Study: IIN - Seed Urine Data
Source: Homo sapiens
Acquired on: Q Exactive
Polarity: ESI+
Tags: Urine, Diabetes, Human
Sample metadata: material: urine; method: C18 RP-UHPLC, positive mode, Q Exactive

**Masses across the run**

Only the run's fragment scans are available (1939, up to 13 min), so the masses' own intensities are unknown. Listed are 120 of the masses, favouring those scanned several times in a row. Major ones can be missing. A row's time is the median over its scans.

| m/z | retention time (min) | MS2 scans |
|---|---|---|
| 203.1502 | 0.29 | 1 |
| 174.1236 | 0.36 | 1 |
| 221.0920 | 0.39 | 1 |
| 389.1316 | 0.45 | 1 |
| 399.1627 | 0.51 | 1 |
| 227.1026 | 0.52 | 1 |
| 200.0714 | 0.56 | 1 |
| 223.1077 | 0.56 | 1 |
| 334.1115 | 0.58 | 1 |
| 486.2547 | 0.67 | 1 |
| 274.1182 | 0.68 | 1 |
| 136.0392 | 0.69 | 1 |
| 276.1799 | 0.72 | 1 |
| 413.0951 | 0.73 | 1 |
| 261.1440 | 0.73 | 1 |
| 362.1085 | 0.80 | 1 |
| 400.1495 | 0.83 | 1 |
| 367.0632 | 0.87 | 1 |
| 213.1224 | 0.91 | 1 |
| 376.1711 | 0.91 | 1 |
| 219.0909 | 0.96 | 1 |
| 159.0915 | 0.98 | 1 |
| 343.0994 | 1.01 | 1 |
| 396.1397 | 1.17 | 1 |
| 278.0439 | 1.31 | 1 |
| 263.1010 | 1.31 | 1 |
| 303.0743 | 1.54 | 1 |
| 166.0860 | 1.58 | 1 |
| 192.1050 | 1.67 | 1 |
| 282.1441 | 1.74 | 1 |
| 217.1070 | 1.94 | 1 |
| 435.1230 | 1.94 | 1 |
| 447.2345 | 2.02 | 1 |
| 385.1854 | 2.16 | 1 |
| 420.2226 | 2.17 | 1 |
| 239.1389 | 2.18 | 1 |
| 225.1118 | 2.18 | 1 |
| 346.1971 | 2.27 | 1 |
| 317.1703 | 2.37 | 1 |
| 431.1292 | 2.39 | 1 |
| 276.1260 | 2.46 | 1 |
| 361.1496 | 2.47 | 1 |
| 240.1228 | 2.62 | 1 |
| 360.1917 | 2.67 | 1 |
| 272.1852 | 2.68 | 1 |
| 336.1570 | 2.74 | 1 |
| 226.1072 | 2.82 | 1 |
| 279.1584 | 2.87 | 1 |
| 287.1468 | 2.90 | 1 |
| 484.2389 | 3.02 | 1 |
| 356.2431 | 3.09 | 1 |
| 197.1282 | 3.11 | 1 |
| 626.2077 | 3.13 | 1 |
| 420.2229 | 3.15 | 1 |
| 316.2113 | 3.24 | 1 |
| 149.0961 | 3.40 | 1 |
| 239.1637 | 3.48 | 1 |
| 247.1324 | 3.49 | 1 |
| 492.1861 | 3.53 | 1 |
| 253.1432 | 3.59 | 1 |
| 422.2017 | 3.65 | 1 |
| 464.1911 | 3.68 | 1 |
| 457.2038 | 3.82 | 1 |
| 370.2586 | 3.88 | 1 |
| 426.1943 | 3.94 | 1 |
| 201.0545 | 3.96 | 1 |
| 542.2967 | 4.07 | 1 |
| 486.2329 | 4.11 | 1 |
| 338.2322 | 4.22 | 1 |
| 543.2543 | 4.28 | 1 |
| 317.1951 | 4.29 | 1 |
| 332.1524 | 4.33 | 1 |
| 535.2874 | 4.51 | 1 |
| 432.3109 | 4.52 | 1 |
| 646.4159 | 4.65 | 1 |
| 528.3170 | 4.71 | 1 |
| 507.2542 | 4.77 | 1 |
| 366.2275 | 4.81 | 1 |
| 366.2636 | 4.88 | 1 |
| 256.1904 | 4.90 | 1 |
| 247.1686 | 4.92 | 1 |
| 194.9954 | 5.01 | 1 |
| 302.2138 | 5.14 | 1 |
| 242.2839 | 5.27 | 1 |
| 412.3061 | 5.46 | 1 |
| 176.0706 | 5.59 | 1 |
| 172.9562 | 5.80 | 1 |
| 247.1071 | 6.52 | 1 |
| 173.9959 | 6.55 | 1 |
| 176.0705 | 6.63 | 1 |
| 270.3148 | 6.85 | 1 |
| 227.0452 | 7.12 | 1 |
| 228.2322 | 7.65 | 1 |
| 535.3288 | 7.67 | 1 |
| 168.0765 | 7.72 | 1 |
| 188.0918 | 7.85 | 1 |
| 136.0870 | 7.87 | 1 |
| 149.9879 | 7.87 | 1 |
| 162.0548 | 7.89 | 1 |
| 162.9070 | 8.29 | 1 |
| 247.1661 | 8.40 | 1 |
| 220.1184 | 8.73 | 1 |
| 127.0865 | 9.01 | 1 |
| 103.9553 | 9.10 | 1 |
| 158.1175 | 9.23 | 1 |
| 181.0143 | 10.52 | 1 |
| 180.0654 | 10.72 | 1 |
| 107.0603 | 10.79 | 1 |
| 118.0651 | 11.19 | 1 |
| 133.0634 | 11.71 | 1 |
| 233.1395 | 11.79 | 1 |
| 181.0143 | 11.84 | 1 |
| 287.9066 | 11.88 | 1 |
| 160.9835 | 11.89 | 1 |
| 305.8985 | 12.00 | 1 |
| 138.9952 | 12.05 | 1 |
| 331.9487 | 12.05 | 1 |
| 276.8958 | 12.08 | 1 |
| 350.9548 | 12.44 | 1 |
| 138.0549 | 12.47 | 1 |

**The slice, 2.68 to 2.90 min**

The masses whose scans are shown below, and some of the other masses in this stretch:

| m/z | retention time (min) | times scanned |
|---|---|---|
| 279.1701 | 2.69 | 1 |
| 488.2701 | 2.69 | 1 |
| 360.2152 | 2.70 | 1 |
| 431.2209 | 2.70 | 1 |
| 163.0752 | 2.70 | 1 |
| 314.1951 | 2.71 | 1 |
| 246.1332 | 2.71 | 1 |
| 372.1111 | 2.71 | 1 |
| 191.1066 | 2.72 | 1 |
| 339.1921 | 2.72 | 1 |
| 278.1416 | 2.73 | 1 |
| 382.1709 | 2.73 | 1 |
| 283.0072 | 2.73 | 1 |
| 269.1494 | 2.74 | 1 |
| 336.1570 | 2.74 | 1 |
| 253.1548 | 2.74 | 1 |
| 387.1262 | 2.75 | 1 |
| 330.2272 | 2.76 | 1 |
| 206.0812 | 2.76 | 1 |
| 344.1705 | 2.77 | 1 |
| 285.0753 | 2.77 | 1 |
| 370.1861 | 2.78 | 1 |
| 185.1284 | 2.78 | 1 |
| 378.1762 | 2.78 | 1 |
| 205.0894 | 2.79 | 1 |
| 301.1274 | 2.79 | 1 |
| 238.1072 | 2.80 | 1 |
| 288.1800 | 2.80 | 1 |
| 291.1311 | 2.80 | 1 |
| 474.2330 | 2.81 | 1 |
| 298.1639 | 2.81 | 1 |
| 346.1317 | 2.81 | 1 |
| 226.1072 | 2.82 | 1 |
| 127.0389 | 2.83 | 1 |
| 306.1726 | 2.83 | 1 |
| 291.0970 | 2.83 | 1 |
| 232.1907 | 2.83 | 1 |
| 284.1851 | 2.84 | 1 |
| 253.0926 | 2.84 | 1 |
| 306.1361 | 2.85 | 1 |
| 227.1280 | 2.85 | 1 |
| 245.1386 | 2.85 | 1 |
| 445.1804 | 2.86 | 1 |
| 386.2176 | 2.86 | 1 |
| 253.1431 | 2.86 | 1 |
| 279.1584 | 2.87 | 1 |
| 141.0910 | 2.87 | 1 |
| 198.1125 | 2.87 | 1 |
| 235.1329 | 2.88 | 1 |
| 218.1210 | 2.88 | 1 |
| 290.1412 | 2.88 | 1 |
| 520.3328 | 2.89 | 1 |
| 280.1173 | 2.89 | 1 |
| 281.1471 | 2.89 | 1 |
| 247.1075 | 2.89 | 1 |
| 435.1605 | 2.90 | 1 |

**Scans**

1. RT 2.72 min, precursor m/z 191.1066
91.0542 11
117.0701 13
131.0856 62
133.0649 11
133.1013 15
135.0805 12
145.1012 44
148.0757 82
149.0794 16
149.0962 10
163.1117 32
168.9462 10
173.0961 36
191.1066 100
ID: Composition C12H15O2+; not identified further. (p = 1.00).
Peaks: m/z 91.0542 C7H7+ | m/z 117.0701 C9H9+ (loss of C3H6O2) | m/z 131.0856 C10H11+ (loss of C2H4O2) | m/z 133.0649 C9H9O+ (loss of C3H6O) | m/z 133.1013 C10H13+ (loss of C2H2O2) | m/z 135.0805 C9H11O+ (loss of C3H4O) | m/z 145.1012 C11H13+ (loss of CH2O2) | m/z 149.0962 C10H13O+ (loss of C2H2O) | m/z 163.1117 C11H15O+ (loss of CO) | m/z 173.0961 C12H13O+ (loss of H2O) | m/z 191.1066 C12H15O2+ (precursor)

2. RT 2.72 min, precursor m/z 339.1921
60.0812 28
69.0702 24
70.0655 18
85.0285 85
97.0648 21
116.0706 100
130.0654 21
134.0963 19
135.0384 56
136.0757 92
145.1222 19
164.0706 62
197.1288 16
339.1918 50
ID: Low-mass fragments fit 136.0757 C8H10NO+, 134.0963 C9H12N+, 130.0654 C9H8N+, 116.0706 C5H10NO2+, 97.0648 C6H9O+, 85.0285 C4H5O2+, 70.0655 C4H8N+, 69.0702 C5H9+, 60.0812 C3H10N+. Possible markers: 136.0757 (tyrosine immonium), 130.0654 (indole methylene), 85.0285 (the acylcarnitine marker). No formula scored well. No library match.

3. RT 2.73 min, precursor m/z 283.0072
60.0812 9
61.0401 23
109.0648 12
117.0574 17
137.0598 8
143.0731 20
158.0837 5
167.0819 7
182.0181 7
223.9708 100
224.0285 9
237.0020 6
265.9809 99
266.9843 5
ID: Tentatively 5-Bromo-tryptophan, NC(Cc1c[nH]c2ccc(Br)cc12)C(=O)O or a related isomer (C11H11BrN2O2, [M+H]+). (p = 0.51).
Possible structures for C11H11BrN2O2 [M+H]+ (probability): 0.22 5-Bromo-tryptophan, NC(Cc1c[nH]c2ccc(Br)cc12)C(=O)O | 0.18 2-amino-3-(6-bromo-1H-indol-3-yl)propanoic acid, NC(Cc1c[nH]c2cc(Br)ccc12)C(=O)O | 0.60 not listed
Peaks: m/z 109.0648 C7H9O+ | m/z 117.0574 C8H7N+• | m/z 137.0598 C8H9O2+ | m/z 143.0731 C10H9N+• | m/z 167.0819 C8H11N2O2+ | m/z 223.9708 C9H7BrNO+ (loss of C2H5NO) | m/z 237.0020 C10H10BrN2+ (loss of CH2O2) | m/z 265.9809 C11H9BrNO2+ (loss of NH3)

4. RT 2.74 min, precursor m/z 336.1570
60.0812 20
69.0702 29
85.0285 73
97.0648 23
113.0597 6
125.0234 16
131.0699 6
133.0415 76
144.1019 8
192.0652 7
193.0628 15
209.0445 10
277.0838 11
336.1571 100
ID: Losses from the precursor: C3H9N to 277.0838. Candidate ion formulas, none certain: C14H27NO6P+, score 0.50. Top candidate: [M+H]+ of C14H26NO6P. Assuming C14H27NO6P+: assigned product ions: 277.0838 C11H18O6P+, 193.0628 C7H14O4P+, 144.1019 C7H14NO2+, 131.0699 C6H11O3+, 125.0234 C6H5O3+, 113.0597 C6H9O2+, 97.0648 C6H9O+, 85.0285 C4H5O2+, 69.0702 C5H9+, 60.0812 C3H10N+. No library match.

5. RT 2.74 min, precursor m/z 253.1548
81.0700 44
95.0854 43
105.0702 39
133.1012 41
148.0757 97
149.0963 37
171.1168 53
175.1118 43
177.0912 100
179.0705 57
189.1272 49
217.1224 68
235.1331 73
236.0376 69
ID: Composition C13H21N2O3+; not identified further. This ion alone may not settle the call. (p = 0.92).
Peaks: m/z 81.0700 C6H9+ | m/z 95.0854 C7H11+ | m/z 105.0702 C8H9+ | m/z 133.1012 C10H13+ | m/z 148.0757 C9H10NO+ | m/z 149.0963 C10H13O+ | m/z 175.1118 C12H15O+ (loss of CH6N2O2) | m/z 177.0912 C11H13O2+ (loss of C2H8N2O) | m/z 179.0705 C10H11O3+ (loss of C3H10N2)

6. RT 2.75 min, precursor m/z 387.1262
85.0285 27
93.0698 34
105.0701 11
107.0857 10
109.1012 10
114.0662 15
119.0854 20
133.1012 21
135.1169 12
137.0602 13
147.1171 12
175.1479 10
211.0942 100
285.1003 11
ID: Likely formula C15H24O10 ([M+Na]+, ion C15H24NaO10+). This ion alone may not settle the call. (p = 0.90).
Peaks: m/z 85.0285 C4H5O2+ | m/z 93.0698 C7H9+ | m/z 105.0701 C8H9+ | m/z 107.0857 C8H11+ | m/z 109.1012 C8H13+ | m/z 119.0854 C9H11+ | m/z 133.1012 C10H13+ | m/z 135.1169 C10H15+ | m/z 137.0602 C8H9O2+ | m/z 147.1171 C11H15+ | m/z 211.0942 C9H16NaO4+

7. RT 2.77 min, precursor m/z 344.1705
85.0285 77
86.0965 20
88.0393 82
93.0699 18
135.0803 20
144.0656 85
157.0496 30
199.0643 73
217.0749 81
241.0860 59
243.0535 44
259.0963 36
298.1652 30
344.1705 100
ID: Tentative composition C16H26NO7+. (p = 0.63).
Peaks: m/z 85.0285 C4H5O2+ | m/z 86.0965 C5H12N+ | m/z 88.0393 C3H6NO2+ | m/z 93.0699 C7H9+ | m/z 135.0803 C9H11O+ | m/z 144.0656 C6H10NO3+ | m/z 157.0496 C7H9O4+ | m/z 241.0860 C15H13O3+ | m/z 259.0963 C15H15O4+ | m/z 298.1652 C15H24NO5+ (loss of CH2O2) | m/z 344.1705 C16H26NO7+ (precursor)

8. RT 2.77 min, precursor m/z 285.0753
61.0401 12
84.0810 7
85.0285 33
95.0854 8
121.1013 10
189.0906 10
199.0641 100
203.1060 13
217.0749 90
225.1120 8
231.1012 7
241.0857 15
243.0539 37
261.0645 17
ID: Reads as metal adduct ion. (p = 0.55)

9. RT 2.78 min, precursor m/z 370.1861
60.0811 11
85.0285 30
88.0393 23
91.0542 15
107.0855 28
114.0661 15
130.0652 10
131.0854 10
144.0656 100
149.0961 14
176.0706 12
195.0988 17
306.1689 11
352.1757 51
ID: Likely formula C18H27NO7 ([M+H]+, ion C18H28NO7+). (p = 0.79).
Peaks: m/z 60.0811 C3H10N+ | m/z 85.0285 C4H5O2+ | m/z 88.0393 C3H6NO2+ | m/z 91.0542 C7H7+ | m/z 107.0855 C8H11+ | m/z 130.0652 C9H8N+ | m/z 131.0854 C10H11+ | m/z 144.0656 C6H10NO3+ | m/z 149.0961 C10H13O+ | m/z 176.0706 C10H10NO2+ | m/z 306.1689 C17H24NO4+ (loss of CH2O2 + H2O) | m/z 352.1757 C18H26NO6+ (loss of H2O)

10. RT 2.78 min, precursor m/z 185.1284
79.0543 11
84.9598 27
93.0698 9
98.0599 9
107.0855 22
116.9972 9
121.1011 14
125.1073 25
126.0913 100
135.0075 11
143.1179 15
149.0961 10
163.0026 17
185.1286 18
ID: Tentatively N-[3-(2-oxopyrrolidin-1-yl)propyl]acetamide, CC(=O)NCCCN1CCCC1=O or a related isomer (C9H16N2O2, [M+H]+). (p = 0.51).
Possible structures for C9H16N2O2 [M+H]+ (probability): 0.42 N-[3-(2-oxopyrrolidin-1-yl)propyl]acetamide, CC(=O)NCCCN1CCCC1=O | 0.58 not listed
Peaks: m/z 79.0543 C6H7+ | m/z 93.0698 C7H9+ (loss of C2H8N2O2) | m/z 98.0599 C5H8NO+ (loss of C4H9NO) | m/z 107.0855 C8H11+ (loss of CH6N2O2) | m/z 125.1073 C7H13N2+ (loss of C2H4O2) | m/z 126.0913 C7H12NO+ (loss of C2H5NO) | m/z 143.1179 C7H15N2O+ (loss of C2H2O) | m/z 185.1286 C9H17N2O2+ (precursor)

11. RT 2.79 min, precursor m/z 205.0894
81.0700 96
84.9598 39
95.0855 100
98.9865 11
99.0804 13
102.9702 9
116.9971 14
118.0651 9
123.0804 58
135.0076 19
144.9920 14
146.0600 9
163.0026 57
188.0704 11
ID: Tentative composition C9H17O3S+. (p = 0.51).
Peaks: m/z 81.0700 C6H9+ | m/z 95.0855 C7H11+ | m/z 99.0804 C6H11O+ | m/z 123.0804 C8H11O+

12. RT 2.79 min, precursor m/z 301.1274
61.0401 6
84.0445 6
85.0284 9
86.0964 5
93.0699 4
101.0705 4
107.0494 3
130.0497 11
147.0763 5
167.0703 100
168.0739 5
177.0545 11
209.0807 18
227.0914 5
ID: Tentative composition C14H21O7+. (p = 0.73).
Possible structures for C14H20O7 [M+H]+ (probability): 0.11 COc1cc(CCC(=O)OCC(O)CO)cc(OC)c1O (in silico) | 0.89 not listed
Peaks: m/z 85.0284 C4H5O2+ | m/z 167.0703 C9H11O3+ | m/z 209.0807 C11H13O4+ (loss of C3H8O3) | m/z 227.0914 C11H15O5+ (loss of C3H6O2)

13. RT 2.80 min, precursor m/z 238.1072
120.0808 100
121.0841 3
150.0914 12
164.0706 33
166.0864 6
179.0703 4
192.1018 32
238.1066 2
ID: Likely formula C12H15NO4 ([M+H]+, ion C12H16NO4+). (p = 0.95). Likely class: Carboxylic acids and derivatives.
Possible structures for C12H15NO4 [M+H]+ (probability): 0.21 N-lactoyl-phenylalanine, CC(O)C(=O)NC(Cc1ccccc1)C(=O)O | 0.79 not listed
Peaks: m/z 120.0808 C8H10N+ | m/z 150.0914 C9H12NO+ (loss of C3H4O3) | m/z 164.0706 C9H10NO2+ (loss of C3H6O2) | m/z 166.0864 C9H12NO2+ (loss of C3H4O2) | m/z 192.1018 C11H14NO2+ (loss of CH2O2) | m/z 238.1066 C12H16NO4+ (precursor)

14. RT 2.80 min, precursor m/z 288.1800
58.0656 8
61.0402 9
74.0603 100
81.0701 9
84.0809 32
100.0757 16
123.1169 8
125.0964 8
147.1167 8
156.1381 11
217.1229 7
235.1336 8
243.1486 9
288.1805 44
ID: Tentative composition C14H26NO5+. (p = 0.78).
Peaks: m/z 58.0656 C3H8N+ | m/z 74.0603 C3H8NO+ | m/z 81.0701 C6H9+ | m/z 84.0809 C5H10N+ | m/z 100.0757 C5H10NO+ | m/z 123.1169 C9H15+ | m/z 125.0964 C8H13O+ | m/z 147.1167 C11H15+ | m/z 156.1381 C9H18NO+ | m/z 217.1229 C14H17O2+ | m/z 235.1336 C14H19O3+ (loss of 2 H2O + NH3) | m/z 288.1805 C14H26NO5+ (precursor)

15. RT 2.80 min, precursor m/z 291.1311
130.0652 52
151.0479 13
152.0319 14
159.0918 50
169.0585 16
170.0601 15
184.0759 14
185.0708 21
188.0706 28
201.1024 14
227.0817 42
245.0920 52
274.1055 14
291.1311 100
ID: Composition C13H20N2NaO4+; not identified further. (p = 0.94). Likely class: Carboxylic acids and derivatives. This ion alone may not settle the call.
Peaks: m/z 130.0652 C9H8N+ | m/z 151.0479 C5H8N2NaO2+ | m/z 152.0319 C5H7NNaO3+ | m/z 159.0918 C10H11N2+ | m/z 169.0585 C5H10N2NaO3+ | m/z 170.0601 C11H8NO+ | m/z 184.0759 C12H10NO+ | m/z 185.0708 C11H9N2O+ | m/z 188.0706 C11H10NO2+ | m/z 201.1024 C12H13N2O+ | m/z 274.1055 C13H17NNaO4+ (loss of NH3) | m/z 291.1311 C13H20N2NaO4+ (precursor)

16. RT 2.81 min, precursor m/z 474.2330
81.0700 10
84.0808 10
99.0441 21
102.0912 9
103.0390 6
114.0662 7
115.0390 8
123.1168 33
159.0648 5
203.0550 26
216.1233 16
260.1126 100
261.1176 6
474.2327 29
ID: Candidate ion formulas, none certain: C22H36NO10+, score 0.83. Assuming C22H36NO10+: peaks explained: 260.1126 C11H18NO6+, 216.1233 C10H18NO4+, 203.0550 C8H11O6+, 159.0648 C7H11O4+, 123.1168 C9H15+, 115.0390 C5H7O3+, 103.0390 C4H7O3+, 99.0441 C5H7O2+, 81.0700 C6H9+. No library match.

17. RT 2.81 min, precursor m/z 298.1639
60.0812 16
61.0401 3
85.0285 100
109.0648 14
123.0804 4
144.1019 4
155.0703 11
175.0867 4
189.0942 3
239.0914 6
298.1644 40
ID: Tentative composition C15H24NO5+. This ion alone may not settle the call. (p = 0.88).
Peaks: m/z 60.0812 C3H10N+ | m/z 85.0285 C4H5O2+ | m/z 109.0648 C7H9O+ | m/z 123.0804 C8H11O+ | m/z 144.1019 C7H14NO2+ | m/z 155.0703 C8H11O3+ | m/z 239.0914 C12H15O5+ (loss of C3H9N) | m/z 298.1644 C15H24NO5+ (precursor)

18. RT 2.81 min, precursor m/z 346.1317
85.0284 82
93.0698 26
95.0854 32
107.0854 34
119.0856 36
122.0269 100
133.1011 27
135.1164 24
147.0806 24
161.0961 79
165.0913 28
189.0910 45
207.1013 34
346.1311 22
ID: Tentative composition C15H24NO6S+. (p = 0.57).
Peaks: m/z 85.0284 C4H5O2+ | m/z 93.0698 C7H9+ | m/z 95.0854 C7H11+ | m/z 107.0854 C8H11+ | m/z 119.0856 C9H11+ | m/z 122.0269 C3H8NO2S+ | m/z 133.1011 C10H13+ | m/z 135.1164 C10H15+ | m/z 147.0806 C10H11O+ | m/z 161.0961 C11H13O+ | m/z 165.0913 C10H13O2+ | m/z 189.0910 C12H13O2+ | m/z 207.1013 C12H15O3+ | m/z 346.1311 C15H24NO6S+ (precursor)

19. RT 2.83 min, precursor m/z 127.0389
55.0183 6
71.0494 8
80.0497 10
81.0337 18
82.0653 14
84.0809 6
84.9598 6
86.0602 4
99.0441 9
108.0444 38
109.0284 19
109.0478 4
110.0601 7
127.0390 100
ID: Losses from the precursor: H2O to 109.0284, CO to 99.0441, CH2O2 to 81.0337. Low-mass fragments fit 109.0284 C6H5O2+, 99.0441 C5H7O2+, 81.0337 C5H5O+, 71.0494 C4H7O+, 55.0183 C3H3O+. No formula scored well. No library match.

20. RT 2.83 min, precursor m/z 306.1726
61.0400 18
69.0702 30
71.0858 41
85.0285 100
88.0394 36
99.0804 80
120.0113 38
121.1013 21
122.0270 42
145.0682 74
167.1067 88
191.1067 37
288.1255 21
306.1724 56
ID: Likely formula C14H27NO4S ([M+H]+, ion C14H28NO4S+). This scan alone may not settle the call. (p = 0.74).
Possible structures for C14H27NO4S [M+H]+ (probability): 0.15 CSCCCCCC(=O)OC(CC(=O)[O-])C[N+](C)(C)C (in silico) | 0.85 not listed
Peaks: m/z 69.0702 C5H9+ | m/z 71.0858 C5H11+ | m/z 85.0285 C4H5O2+ | m/z 88.0394 C3H6NO2+ | m/z 99.0804 C6H11O+ | m/z 120.0113 C3H6NO2S+ | m/z 121.1013 C9H13+ | m/z 122.0270 C3H8NO2S+ | m/z 145.0682 C7H13OS+ | m/z 167.1067 C10H15O2+ | m/z 191.1067 C12H15O2+ | m/z 306.1724 C14H28NO4S+ (precursor)

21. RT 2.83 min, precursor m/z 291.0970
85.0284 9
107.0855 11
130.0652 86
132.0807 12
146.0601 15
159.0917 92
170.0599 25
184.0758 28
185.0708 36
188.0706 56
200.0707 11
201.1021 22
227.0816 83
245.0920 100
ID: Tentatively Malonyltryptophan, O=C(O)CC(=O)NC(Cc1c[nH]c2ccccc12)C(=O)O (C14H14N2O5, [M+H]+). (p = 0.67).
Possible structures for C14H14N2O5 [M+H]+ (probability): 0.67 Malonyltryptophan, O=C(O)CC(=O)NC(Cc1c[nH]c2ccccc12)C(=O)O | 0.33 not listed
Peaks: m/z 85.0284 C4H5O2+ | m/z 107.0855 C8H11+ | m/z 130.0652 C9H8N+ | m/z 132.0807 C9H10N+ | m/z 146.0601 C9H8NO+ | m/z 159.0917 C10H11N2+ | m/z 170.0599 C11H8NO+ | m/z 184.0758 C12H10NO+ | m/z 185.0708 C11H9N2O+ | m/z 188.0706 C11H10NO2+ | m/z 200.0707 C12H10NO2+ (loss of C2H5NO3) | m/z 201.1021 C12H13N2O+ (loss of C2H2O4) | m/z 227.0816 C13H11N2O2+ (loss of CH2O2 + H2O) | m/z 245.0920 C13H13N2O3+ (loss of CH2O2)

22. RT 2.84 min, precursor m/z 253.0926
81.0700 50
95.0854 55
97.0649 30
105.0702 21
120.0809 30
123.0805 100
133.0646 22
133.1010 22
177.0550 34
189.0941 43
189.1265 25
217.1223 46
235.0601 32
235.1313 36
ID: Low-mass fragments fit 133.1010 C10H13+. Candidate ion formulas, none certain: C10H13N4O4+, score 0.23. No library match.

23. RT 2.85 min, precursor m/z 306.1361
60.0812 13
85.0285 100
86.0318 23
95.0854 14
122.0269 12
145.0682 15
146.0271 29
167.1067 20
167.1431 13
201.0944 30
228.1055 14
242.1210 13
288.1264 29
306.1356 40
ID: Likely formula C13H23NO5S ([M+H]+, ion C13H24NO5S+). This scan alone may not settle the call. (p = 0.72).
Peaks: m/z 60.0812 C3H10N+ | m/z 85.0285 C4H5O2+ | m/z 95.0854 C7H11+ | m/z 122.0269 C3H8NO2S+ | m/z 145.0682 C7H13OS+ | m/z 146.0271 C5H8NO2S+ | m/z 167.1067 C10H15O2+ | m/z 167.1431 C11H19O+ | m/z 201.0944 C10H17O2S+ | m/z 228.1055 C11H18NO2S+ (loss of C2H6O3) | m/z 242.1210 C12H20NO2S+ (loss of CH2O2 + H2O) | m/z 288.1264 C13H22NO4S+ (loss of H2O) | m/z 306.1356 C13H24NO5S+ (precursor)

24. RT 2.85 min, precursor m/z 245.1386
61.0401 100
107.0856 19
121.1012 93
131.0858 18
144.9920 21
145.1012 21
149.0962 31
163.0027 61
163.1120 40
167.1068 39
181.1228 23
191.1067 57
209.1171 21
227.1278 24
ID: Losses from the precursor: H2O to 227.1278, 2 H2O to 209.1171, 3 H2O to 191.1067, CH2O2 + H2O to 181.1228. Low-mass fragments fit 121.1012 C9H13+, 107.0856 C8H11+. No formula scored well. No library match.

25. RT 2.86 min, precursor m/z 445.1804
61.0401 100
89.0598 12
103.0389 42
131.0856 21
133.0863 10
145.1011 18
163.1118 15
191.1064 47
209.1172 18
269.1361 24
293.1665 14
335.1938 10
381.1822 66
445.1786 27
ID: Low-mass fragments fit 163.1118 C11H15O+, 145.1011 C11H13+, 133.0863 C6H13O3+, 131.0856 C10H11+, 103.0389 C4H7O3+, 89.0598 C4H9O2+. No formula scored well. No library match.

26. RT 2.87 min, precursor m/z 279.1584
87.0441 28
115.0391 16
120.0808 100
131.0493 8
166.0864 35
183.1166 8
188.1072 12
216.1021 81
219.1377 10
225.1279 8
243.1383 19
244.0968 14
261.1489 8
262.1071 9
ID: Losses from the precursor: 2 H2O to 243.1383. Low-mass fragments fit 120.0808 C8H10N+, 115.0391 C5H7O3+, 87.0441 C4H7O2+. Possible markers: 120.0808 (phenylalanine immonium). No formula scored well. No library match.

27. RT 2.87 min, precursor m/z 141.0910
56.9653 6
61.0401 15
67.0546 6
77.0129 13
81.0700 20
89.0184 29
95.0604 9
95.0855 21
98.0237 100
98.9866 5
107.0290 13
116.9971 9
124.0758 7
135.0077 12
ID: Likely formula C8H12O2 ([M+H]+, ion C8H13O2+). Some main peaks are unassigned, so the spectrum may be mixed.

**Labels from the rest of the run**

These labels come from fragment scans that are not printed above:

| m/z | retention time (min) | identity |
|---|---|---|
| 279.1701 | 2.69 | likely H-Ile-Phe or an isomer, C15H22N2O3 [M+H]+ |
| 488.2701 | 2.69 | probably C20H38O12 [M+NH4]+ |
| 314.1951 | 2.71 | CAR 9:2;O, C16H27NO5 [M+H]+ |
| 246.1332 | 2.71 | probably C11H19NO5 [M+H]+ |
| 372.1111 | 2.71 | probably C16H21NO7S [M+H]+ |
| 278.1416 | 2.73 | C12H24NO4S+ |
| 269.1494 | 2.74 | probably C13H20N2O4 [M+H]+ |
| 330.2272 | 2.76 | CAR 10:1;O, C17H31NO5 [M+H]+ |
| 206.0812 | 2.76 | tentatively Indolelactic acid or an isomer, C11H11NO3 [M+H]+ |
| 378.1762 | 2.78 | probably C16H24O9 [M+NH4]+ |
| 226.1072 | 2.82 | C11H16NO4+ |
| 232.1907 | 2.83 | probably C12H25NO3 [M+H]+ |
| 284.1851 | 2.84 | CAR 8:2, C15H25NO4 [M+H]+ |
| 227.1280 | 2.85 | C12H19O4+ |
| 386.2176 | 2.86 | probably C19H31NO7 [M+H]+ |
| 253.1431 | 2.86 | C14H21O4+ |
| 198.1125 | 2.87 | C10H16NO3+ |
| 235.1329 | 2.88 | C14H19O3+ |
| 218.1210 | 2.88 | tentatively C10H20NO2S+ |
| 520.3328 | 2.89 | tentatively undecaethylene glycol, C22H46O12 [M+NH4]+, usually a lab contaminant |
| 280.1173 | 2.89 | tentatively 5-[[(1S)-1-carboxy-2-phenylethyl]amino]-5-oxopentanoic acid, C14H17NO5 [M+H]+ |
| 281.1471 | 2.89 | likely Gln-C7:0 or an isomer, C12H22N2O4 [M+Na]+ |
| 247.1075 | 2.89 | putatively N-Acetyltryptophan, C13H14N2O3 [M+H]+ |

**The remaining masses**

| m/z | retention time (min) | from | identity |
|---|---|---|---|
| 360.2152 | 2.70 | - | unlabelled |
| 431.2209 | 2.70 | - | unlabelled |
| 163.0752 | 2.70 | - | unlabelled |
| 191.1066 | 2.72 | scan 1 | C12H15O2+ |
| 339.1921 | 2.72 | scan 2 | unlabelled |
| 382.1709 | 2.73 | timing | probably [M+NH4]+ of the molecule that gives 387.1262 (C15H24O10) |
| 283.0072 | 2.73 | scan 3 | tentatively 5-Bromo-tryptophan or an isomer, C11H11BrN2O2 [M+H]+ |
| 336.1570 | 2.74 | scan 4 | unlabelled |
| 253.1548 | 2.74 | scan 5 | probably C13H21N2O3+ |
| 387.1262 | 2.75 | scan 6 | probably C15H24O10 [M+Na]+ |
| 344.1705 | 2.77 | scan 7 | tentatively C16H26NO7+ |
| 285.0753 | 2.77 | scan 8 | probably a metal adduct ion |
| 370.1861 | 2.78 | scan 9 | probably C18H27NO7 [M+H]+ |
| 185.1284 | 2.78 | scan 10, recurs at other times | tentatively N-[3-(2-oxopyrrolidin-1-yl)propyl]acetamide or an isomer, C9H16N2O2 [M+H]+ (perhaps background, or a peak's tail) |
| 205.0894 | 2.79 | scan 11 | tentatively C9H17O3S+ |
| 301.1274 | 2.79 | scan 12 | tentatively C14H21O7+ |
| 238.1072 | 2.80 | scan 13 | probably C12H15NO4 [M+H]+ |
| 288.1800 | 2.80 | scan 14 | tentatively C14H26NO5+ |
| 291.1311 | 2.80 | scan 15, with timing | probably [M+Na]+ of the molecule that gives 269.1494 (C13H20N2O4) |
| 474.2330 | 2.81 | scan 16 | unlabelled |
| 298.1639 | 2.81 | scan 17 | tentatively C15H24NO5+ |
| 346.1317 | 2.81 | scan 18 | tentatively C15H24NO6S+ |
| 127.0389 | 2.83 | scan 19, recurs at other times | unlabelled (perhaps background, or a peak's tail) |
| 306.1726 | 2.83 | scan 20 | probably C14H27NO4S [M+H]+ |
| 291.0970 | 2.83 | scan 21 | tentatively Malonyltryptophan, C14H14N2O5 [M+H]+ |
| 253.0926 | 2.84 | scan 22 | unlabelled |
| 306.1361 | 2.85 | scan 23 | probably C13H23NO5S [M+H]+ |
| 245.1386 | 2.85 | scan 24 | unlabelled |
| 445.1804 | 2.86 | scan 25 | unlabelled |
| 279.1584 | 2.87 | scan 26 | unlabelled |
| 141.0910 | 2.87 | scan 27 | probably C8H12O2 [M+H]+ (the spectrum may be mixed) |
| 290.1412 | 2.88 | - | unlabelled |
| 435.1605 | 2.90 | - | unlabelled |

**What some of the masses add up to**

- At 2.74 min, 2 masses probably come from one molecule, C13H20N2O4: 269.1494 [M+H]+ and 291.1311 [M+Na]+.
- At 2.75 min, 2 masses probably come from one molecule, C15H24O10: 387.1262 [M+Na]+ and 382.1709 [M+NH4]+.